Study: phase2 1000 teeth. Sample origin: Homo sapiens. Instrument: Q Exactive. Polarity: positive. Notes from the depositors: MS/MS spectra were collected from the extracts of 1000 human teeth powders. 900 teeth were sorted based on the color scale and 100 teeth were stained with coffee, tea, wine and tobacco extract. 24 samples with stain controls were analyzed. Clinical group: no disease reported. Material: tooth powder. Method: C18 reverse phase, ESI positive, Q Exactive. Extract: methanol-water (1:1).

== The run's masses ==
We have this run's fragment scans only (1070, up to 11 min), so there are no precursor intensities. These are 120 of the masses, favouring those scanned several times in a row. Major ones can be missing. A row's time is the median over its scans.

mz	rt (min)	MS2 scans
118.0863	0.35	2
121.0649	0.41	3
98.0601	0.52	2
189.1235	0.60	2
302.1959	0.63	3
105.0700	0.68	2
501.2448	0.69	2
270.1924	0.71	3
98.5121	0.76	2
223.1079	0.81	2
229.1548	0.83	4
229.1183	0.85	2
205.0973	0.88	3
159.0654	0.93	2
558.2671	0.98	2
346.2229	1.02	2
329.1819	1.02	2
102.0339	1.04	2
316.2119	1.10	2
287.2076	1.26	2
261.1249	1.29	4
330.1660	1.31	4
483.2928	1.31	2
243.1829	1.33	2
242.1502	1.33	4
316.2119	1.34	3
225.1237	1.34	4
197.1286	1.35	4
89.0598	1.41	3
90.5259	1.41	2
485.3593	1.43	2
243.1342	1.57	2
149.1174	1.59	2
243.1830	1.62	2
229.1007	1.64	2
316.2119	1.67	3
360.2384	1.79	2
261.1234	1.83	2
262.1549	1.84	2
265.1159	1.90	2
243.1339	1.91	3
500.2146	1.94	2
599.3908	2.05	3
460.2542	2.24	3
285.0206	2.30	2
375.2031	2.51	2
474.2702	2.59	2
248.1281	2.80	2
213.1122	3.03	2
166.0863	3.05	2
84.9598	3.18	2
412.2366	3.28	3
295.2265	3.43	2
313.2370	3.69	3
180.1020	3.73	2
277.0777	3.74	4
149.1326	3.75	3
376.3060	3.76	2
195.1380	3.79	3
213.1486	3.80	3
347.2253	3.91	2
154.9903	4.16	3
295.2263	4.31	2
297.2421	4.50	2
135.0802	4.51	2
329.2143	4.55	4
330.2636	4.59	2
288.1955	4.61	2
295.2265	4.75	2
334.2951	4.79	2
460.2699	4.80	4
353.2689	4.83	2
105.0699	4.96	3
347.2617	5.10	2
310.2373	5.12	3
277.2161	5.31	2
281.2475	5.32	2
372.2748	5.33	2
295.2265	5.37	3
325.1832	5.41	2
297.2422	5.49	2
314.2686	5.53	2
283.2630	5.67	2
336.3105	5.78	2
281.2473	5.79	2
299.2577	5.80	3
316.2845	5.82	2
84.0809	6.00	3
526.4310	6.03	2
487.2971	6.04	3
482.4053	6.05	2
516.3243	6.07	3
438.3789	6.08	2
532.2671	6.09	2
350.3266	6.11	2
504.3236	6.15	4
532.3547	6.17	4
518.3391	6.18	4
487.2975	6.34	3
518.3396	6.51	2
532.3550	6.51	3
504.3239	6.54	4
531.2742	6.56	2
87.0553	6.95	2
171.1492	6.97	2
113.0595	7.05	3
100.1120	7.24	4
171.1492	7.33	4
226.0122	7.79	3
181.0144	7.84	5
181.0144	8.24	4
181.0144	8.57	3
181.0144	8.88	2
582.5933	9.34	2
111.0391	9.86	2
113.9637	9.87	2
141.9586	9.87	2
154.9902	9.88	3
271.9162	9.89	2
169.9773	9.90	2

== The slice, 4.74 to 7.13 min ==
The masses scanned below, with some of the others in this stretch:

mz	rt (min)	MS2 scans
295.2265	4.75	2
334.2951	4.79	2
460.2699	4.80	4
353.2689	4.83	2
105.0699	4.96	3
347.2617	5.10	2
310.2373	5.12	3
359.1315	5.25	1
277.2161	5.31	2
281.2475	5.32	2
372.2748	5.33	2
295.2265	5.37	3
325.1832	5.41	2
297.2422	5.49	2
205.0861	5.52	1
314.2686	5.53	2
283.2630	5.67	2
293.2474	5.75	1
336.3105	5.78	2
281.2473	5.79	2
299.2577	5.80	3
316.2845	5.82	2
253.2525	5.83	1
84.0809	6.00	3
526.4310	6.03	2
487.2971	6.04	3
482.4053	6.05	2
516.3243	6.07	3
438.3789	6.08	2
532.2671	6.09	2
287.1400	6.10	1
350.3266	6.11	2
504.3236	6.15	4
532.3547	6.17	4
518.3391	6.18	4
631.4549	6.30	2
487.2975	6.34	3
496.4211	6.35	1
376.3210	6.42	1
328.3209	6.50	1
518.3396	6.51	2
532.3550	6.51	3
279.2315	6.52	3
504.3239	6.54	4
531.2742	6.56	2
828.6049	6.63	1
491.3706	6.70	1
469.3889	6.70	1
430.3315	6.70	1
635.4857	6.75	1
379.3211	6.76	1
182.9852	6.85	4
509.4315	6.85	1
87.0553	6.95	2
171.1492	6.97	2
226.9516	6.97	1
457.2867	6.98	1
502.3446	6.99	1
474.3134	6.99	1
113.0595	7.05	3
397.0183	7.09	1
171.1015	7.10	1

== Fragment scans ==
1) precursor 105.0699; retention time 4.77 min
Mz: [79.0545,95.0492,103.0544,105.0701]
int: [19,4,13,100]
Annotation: Composition C8H9+; not identified further. Estimated probability 1.00.
Peak assignments:
- 79.0545 C6H7+ (loss of C2H2)
- 105.0701 precursor

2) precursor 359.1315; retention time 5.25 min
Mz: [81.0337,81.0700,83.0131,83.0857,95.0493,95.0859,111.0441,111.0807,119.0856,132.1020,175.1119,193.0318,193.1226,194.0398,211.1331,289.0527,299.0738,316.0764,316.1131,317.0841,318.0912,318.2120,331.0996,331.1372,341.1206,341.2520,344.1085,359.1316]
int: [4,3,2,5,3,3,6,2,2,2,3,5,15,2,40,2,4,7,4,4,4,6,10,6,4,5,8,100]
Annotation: Neutral losses: CO to 331.1372, C2H4 to 331.0996. Candidate ion formulas, none certain: C20H23O4S+ 0.53; C14H24NaO9+ 0.46. Top candidate: [M+H]+ of C20H22O4S. If C20H23O4S+: assigned ions: 341.1206 C20H21O3S+, 331.1372 C19H23O3S+, 331.0996 C18H19O4S+, 317.0841 C17H17O4S+, 299.0738 C17H15O3S+, 289.0527 C15H13O4S+, 211.1331 C12H19O3+, 193.1226 C12H17O2+, 193.0318 C10H9O2S+, 175.1119 C12H15O+, 119.0856 C9H11+, 111.0807 C7H11O+, 111.0441 C6H7O2+, 95.0859 C7H11+, 95.0493 C6H7O+, 83.0857 C6H11+, 83.0131 C4H3O2+, 81.0700 C6H9+, 81.0337 C5H5O+. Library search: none.

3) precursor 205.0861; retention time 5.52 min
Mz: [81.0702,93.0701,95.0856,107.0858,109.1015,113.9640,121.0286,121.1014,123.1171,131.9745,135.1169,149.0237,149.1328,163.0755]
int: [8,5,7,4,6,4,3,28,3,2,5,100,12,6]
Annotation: Composition C12H13O3+; not identified further. Estimated probability 1.00. Class: Benzene and substituted derivatives.
Peak assignments:
- 81.0702 C6H9+
- 93.0701 C7H9+
- 107.0858 C8H11+ (loss of C4H2O3)
- 121.1014 C9H13+ (loss of C3O3)
- 149.0237 C8H5O3+ (loss of C4H8)
- 163.0755 C10H11O2+ (loss of C2H2O)

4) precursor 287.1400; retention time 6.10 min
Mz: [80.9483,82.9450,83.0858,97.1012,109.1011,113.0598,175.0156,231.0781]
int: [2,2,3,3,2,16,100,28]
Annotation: C14H24O4P+; most likely C14H23O4P as [M+H]+. No structure assigned. Estimated probability 0.94.
Peak assignments:
- 175.0156 C6H8O4P+
- 231.0781 C10H16O4P+ (loss of C4H8)

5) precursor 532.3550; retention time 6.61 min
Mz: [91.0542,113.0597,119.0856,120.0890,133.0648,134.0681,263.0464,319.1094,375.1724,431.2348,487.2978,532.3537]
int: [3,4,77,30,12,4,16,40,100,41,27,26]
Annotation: Best ion formula, uncertain: C31H48NO6+. The selected precursor is its M+2 isotope peak.

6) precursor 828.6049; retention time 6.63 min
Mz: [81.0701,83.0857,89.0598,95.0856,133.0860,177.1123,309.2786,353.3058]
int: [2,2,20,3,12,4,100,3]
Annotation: [M+NH4]+ of C42H82O14; a weak lead is CCCCCCCCC=CCCCCCCCC(=O)OCCOCCOCCOCCOCCOCCOCCOCCOCCOCCOCCOCCO or something close to it. Estimated probability 0.68.
Peak assignments:
- 89.0598 C4H9O2+
- 133.0860 C6H13O3+
- 309.2786 C20H37O2+

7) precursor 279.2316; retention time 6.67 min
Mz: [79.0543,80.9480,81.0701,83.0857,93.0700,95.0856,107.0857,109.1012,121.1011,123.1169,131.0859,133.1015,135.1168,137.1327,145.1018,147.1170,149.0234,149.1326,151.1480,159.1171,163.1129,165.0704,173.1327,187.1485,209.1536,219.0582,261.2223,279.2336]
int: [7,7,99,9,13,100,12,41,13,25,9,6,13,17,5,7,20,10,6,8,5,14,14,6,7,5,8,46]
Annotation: Probably FA 18:3, C18H30O2, as [M+H]+. Estimated probability 0.83.
Peak assignments:
- 79.0543 C6H7+
- 81.0701 C6H9+
- 83.0857 C6H11+
- 93.0700 C7H9+
- 95.0856 C7H11+
- 107.0857 C8H11+
- 109.1012 C8H13+
- 121.1011 C9H13+
- 123.1169 C9H15+
- 131.0859 C10H11+
- 133.1015 C10H13+
- 135.1168 C10H15+
- 137.1327 C10H17+
- 145.1018 C11H13+
- 147.1170 C11H15+
- 149.1326 C11H17+
- 151.1480 C11H19+
- 163.1129 C11H15O+
- 209.1536 C13H21O2+ (loss of C5H10)
- 261.2223 C18H29O+ (loss of H2O)
- 279.2336 precursor

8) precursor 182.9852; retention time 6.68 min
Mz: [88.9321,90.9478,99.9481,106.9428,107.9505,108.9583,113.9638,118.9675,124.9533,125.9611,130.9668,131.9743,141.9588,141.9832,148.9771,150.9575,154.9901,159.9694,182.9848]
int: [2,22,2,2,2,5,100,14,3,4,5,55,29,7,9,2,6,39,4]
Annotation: Reads as inorganic or metal-containing ion. Estimated probability 0.80.

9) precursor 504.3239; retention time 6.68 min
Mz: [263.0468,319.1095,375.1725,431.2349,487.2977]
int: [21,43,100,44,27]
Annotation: [M+NH4]+ of C29H43O4P; best candidate, uncertain: CC(C)(C)c1cc2c(c(C(C)(C)C)c1)OP(=O)(O)Oc1c(cc(C(C)(C)C)cc1C(C)(C)C)C2. Estimated probability 0.63.
Candidates for C29H43O4P [M+NH4]+, with the chance of each:
- CC(C)(C)c1cc2c(c(C(C)(C)C)c1)OP(=O)(O)Oc1c(cc(C(C)(C)C)cc1C(C)(C)C)C2, p=0.63
- other, p=0.37
Peak assignments:
- 263.0468 C13H12O4P+
- 319.1095 C17H20O4P+
- 375.1725 C21H28O4P+
- 431.2349 C25H36O4P+ (loss of C4H11N)
- 487.2977 C29H44O4P+ (loss of NH3)

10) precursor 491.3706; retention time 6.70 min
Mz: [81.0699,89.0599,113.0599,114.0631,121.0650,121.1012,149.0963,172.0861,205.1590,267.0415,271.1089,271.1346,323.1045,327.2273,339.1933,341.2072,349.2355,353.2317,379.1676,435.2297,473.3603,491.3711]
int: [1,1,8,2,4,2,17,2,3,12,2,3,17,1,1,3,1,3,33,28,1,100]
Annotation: Best ion formula, uncertain: C28H52NaO5+. This scan alone may not settle the call.

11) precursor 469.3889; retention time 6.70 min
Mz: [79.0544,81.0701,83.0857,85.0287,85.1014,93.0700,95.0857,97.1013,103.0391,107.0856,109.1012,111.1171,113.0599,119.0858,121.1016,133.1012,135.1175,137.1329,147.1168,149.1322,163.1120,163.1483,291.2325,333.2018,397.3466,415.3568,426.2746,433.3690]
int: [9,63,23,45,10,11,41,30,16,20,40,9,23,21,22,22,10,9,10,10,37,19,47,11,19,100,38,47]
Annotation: Best ion formula, uncertain: C28H53O5+. This scan alone may not settle the call. Estimated probability 0.72.
Peak assignments:
- 79.0544 C6H7+
- 81.0701 C6H9+
- 83.0857 C6H11+
- 85.0287 C4H5O2+
- 85.1014 C6H13+
- 93.0700 C7H9+
- 95.0857 C7H11+
- 97.1013 C7H13+
- 103.0391 C4H7O3+
- 107.0856 C8H11+
- 109.1012 C8H13+
- 111.1171 C8H15+
- 113.0599 C6H9O2+
- 119.0858 C9H11+
- 121.1016 C9H13+
- 133.1012 C10H13+
- 135.1175 C10H15+
- 137.1329 C10H17+
- 147.1168 C11H15+
- 149.1322 C11H17+
- 163.1120 C11H15O+
- 163.1483 C12H19+
- 397.3466 C28H45O+
- 415.3568 C28H47O2+ (loss of 3 H2O)
- 433.3690 C28H49O3+ (loss of 2 H2O)

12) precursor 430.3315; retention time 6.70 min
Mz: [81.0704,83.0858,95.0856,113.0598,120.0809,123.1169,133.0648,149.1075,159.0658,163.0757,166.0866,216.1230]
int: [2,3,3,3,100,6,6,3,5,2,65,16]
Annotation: C27H44NO3+; most likely C27H43NO3 as [M+H]+. No structure assigned. Estimated probability 0.95. Class: Carboxylic acids and derivatives.
Peak assignments:
- 120.0809 C8H10N+
- 123.1169 C9H15+
- 133.0648 C9H9O+
- 166.0866 C9H12NO2+

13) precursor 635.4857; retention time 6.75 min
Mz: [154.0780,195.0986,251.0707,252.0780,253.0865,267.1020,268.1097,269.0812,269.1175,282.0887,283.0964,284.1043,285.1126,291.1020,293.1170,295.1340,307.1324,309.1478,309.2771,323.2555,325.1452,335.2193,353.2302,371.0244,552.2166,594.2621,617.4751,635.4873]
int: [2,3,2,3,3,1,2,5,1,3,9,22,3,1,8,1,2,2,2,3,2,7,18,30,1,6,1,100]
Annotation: Composition C36H68NaO7+; not identified further. This scan alone may not settle the call.

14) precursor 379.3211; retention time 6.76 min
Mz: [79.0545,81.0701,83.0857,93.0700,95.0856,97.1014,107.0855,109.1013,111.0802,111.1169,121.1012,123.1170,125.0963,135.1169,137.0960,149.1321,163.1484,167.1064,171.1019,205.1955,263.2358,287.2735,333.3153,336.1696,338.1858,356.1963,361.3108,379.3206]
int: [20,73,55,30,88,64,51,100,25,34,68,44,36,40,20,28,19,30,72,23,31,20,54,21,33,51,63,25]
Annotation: Composition C24H43O3+; not identified further. Estimated probability 0.94.
Peak assignments:
- 79.0545 C6H7+
- 81.0701 C6H9+
- 83.0857 C6H11+
- 93.0700 C7H9+
- 95.0856 C7H11+
- 97.1014 C7H13+
- 107.0855 C8H11+
- 109.1013 C8H13+
- 111.0802 C7H11O+
- 111.1169 C8H15+
- 121.1012 C9H13+
- 123.1170 C9H15+
- 125.0963 C8H13O+
- 135.1169 C10H15+
- 137.0960 C9H13O+
- 149.1321 C11H17+
- 163.1484 C12H19+
- 167.1064 C10H15O2+
- 171.1019 C9H15O3+
- 205.1955 C15H25+
- 287.2735 C21H35+ (loss of C3H8O3)
- 333.3153 C23H41O+ (loss of CH2O2)
- 361.3108 C24H41O2+ (loss of H2O)
- 379.3206 precursor

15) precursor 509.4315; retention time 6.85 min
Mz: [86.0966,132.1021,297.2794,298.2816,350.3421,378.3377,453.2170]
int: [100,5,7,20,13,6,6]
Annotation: C30H57N2O4+; most likely C30H56N2O4 as [M+H]+. No structure assigned. Estimated probability 0.99. Class: Carboxylic acids and derivatives.
Peak assignments:
- 86.0966 C5H12N+
- 132.1021 C6H14NO2+
- 297.2794 C19H37O2+
- 350.3421 C23H44NO+
- 378.3377 C24H44NO2+

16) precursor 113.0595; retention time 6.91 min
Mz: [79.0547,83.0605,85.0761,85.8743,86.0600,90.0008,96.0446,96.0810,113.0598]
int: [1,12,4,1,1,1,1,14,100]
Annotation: C6H9O2+; most likely C6H8O2 as [M+H]+. No structure assigned.

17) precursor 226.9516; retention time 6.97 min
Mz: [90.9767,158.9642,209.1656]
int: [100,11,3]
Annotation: Reads as salt cluster ion. Estimated probability 0.65.

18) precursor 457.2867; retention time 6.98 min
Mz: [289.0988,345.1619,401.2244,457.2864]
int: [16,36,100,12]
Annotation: C28H42O3P+; most likely C28H41O3P as [M+H]+. No structure assigned. Estimated probability 0.71.
Candidates for C28H41O3P [M+H]+, with the chance of each:
- CC(C)(C)c1cc(C(C)(C)C)c2op(O)oc3c(C(C)(C)C)cc(C(C)(C)C)cc3c2c1, p=0.27
- other, p=0.73
Peak assignments:
- 289.0988 C16H18O3P+
- 345.1619 C20H26O3P+
- 401.2244 C24H34O3P+ (loss of C4H8)
- 457.2864 precursor

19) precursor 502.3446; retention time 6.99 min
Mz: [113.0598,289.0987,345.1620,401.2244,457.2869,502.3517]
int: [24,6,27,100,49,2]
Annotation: Neutral losses: C2H7N to 457.2869. Small ions: 113.0598 C6H9O2+. Candidate ion formulas, none certain: C30H49NO3P+ 0.23. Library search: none.

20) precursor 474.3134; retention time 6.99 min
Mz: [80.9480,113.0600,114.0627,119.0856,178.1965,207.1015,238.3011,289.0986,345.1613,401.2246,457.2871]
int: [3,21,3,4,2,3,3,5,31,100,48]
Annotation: Elutes with scan 18, and the two masses fit one molecule, C28H41O3P, as [M+H]+ there and [M+NH4]+ here. The ion is then C28H45NO3P+.
Peak assignments:
- 119.0856 C9H11+
- 289.0986 C16H18O3P+
- 345.1613 C20H26O3P+
- 401.2246 C24H34O3P+ (loss of C4H11N)
- 457.2871 C28H42O3P+ (loss of NH3)

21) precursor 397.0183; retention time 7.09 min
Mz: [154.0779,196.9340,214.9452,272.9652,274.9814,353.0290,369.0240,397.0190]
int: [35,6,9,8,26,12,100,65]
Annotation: Neutral losses: CO to 369.0240, CO2 to 353.0290. Candidate ion formulas, none certain: C19H14BrN2O3+ 0.33. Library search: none.

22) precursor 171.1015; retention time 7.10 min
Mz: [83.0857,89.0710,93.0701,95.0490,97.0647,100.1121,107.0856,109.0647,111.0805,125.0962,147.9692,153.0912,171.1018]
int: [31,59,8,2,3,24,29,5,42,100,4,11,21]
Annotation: C9H15O3+; most likely C9H14O3 as [M+H]+. No structure assigned. Estimated probability 0.79.
Peak assignments:
- 83.0857 C6H11+ (loss of C3H4O3)
- 93.0701 C7H9+ (loss of C2H6O3)
- 107.0856 C8H11+ (loss of CH2O2 + H2O)
- 109.0647 C7H9O+ (loss of C2H6O2)
- 111.0805 C7H11O+ (loss of C2H4O2)
- 125.0962 C8H13O+ (loss of CH2O2)
- 153.0912 C9H13O2+ (loss of H2O)
- 171.1018 precursor

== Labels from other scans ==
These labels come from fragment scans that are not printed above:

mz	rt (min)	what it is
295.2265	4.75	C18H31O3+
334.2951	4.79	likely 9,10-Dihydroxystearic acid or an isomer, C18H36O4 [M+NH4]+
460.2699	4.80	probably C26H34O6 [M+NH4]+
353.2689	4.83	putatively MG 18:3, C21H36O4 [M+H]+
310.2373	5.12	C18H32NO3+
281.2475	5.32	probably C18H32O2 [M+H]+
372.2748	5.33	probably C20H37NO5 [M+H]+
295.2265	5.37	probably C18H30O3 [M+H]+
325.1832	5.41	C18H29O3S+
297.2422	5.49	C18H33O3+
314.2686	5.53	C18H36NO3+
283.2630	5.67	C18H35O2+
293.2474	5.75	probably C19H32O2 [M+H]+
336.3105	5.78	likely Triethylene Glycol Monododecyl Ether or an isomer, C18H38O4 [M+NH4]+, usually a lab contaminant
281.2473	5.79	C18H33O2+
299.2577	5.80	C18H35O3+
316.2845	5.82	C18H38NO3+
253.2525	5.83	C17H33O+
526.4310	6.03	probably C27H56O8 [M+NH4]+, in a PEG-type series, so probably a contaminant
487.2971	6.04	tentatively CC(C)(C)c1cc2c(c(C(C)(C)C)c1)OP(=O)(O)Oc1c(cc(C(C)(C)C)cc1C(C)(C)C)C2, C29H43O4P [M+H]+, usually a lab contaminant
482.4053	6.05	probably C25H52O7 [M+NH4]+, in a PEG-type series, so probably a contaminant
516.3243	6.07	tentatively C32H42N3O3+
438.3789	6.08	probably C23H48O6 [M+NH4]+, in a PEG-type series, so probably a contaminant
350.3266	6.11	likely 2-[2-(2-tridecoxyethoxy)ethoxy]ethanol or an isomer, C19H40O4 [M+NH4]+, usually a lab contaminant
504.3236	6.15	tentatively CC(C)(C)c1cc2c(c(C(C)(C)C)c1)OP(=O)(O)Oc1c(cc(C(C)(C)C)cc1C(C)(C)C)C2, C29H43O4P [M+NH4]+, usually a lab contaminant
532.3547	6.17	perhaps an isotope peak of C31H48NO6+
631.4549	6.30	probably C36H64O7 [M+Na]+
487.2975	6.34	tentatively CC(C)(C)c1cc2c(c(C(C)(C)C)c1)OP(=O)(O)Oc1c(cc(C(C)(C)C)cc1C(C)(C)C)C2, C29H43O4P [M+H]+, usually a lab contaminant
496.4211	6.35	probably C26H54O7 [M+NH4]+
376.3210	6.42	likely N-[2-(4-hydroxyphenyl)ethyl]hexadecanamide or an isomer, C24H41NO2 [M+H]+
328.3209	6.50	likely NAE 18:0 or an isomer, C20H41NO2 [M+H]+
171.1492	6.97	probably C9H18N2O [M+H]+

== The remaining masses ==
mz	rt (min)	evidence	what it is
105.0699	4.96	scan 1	C8H9+
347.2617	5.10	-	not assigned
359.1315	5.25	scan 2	not assigned
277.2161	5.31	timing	probably [M+H-H2O]+ of the molecule that gives 295.2265 (C18H30O3)
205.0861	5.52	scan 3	C12H13O3+
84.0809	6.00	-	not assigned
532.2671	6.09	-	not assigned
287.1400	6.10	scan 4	probably C14H23O4P [M+H]+
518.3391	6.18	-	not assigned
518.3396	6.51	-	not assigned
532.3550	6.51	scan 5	perhaps an isotope peak of C31H48NO6+
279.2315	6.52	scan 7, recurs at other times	likely FA 18:3, C18H30O2 [M+H]+ (perhaps background, or a peak's tail)
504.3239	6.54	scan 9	tentatively CC(C)(C)c1cc2c(c(C(C)(C)C)c1)OP(=O)(O)Oc1c(cc(C(C)(C)C)cc1C(C)(C)C)C2, C29H43O4P [M+NH4]+, usually a lab contaminant
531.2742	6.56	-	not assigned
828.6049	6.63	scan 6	tentatively CCCCCCCCC=CCCCCCCCC(=O)OCCOCCOCCOCCOCCOCCOCCOCCOCCOCCOCCOCCO or an isomer, C42H82O14 [M+NH4]+, usually a lab contaminant
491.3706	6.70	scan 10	tentatively C28H52NaO5+
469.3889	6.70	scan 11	tentatively C28H53O5+
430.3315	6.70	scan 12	probably C27H43NO3 [M+H]+
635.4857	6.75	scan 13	probably C36H68NaO7+
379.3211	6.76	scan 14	C24H43O3+
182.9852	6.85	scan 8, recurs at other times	probably an inorganic or metal-containing ion (perhaps background, or a peak's tail)
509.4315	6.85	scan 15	probably C30H56N2O4 [M+H]+
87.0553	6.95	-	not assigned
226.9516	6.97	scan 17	probably a salt cluster ion
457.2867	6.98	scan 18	probably C28H41O3P [M+H]+
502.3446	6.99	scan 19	not assigned
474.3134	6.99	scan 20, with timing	probably [M+NH4]+ of the molecule that gives 457.2867 (C28H41O3P)
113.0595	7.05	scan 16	probably C6H8O2 [M+H]+
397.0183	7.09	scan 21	not assigned
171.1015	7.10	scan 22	probably C9H14O3 [M+H]+

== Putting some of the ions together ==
- At 5.37 min, 2 masses probably come from one molecule, C18H30O3: 295.2265 [M+H]+ and 277.2161 [M+H-H2O]+.
- At 6.98 min, 2 masses probably come from one molecule, C28H41O3P: 457.2867 [M+H]+ and 474.3134 [M+NH4]+.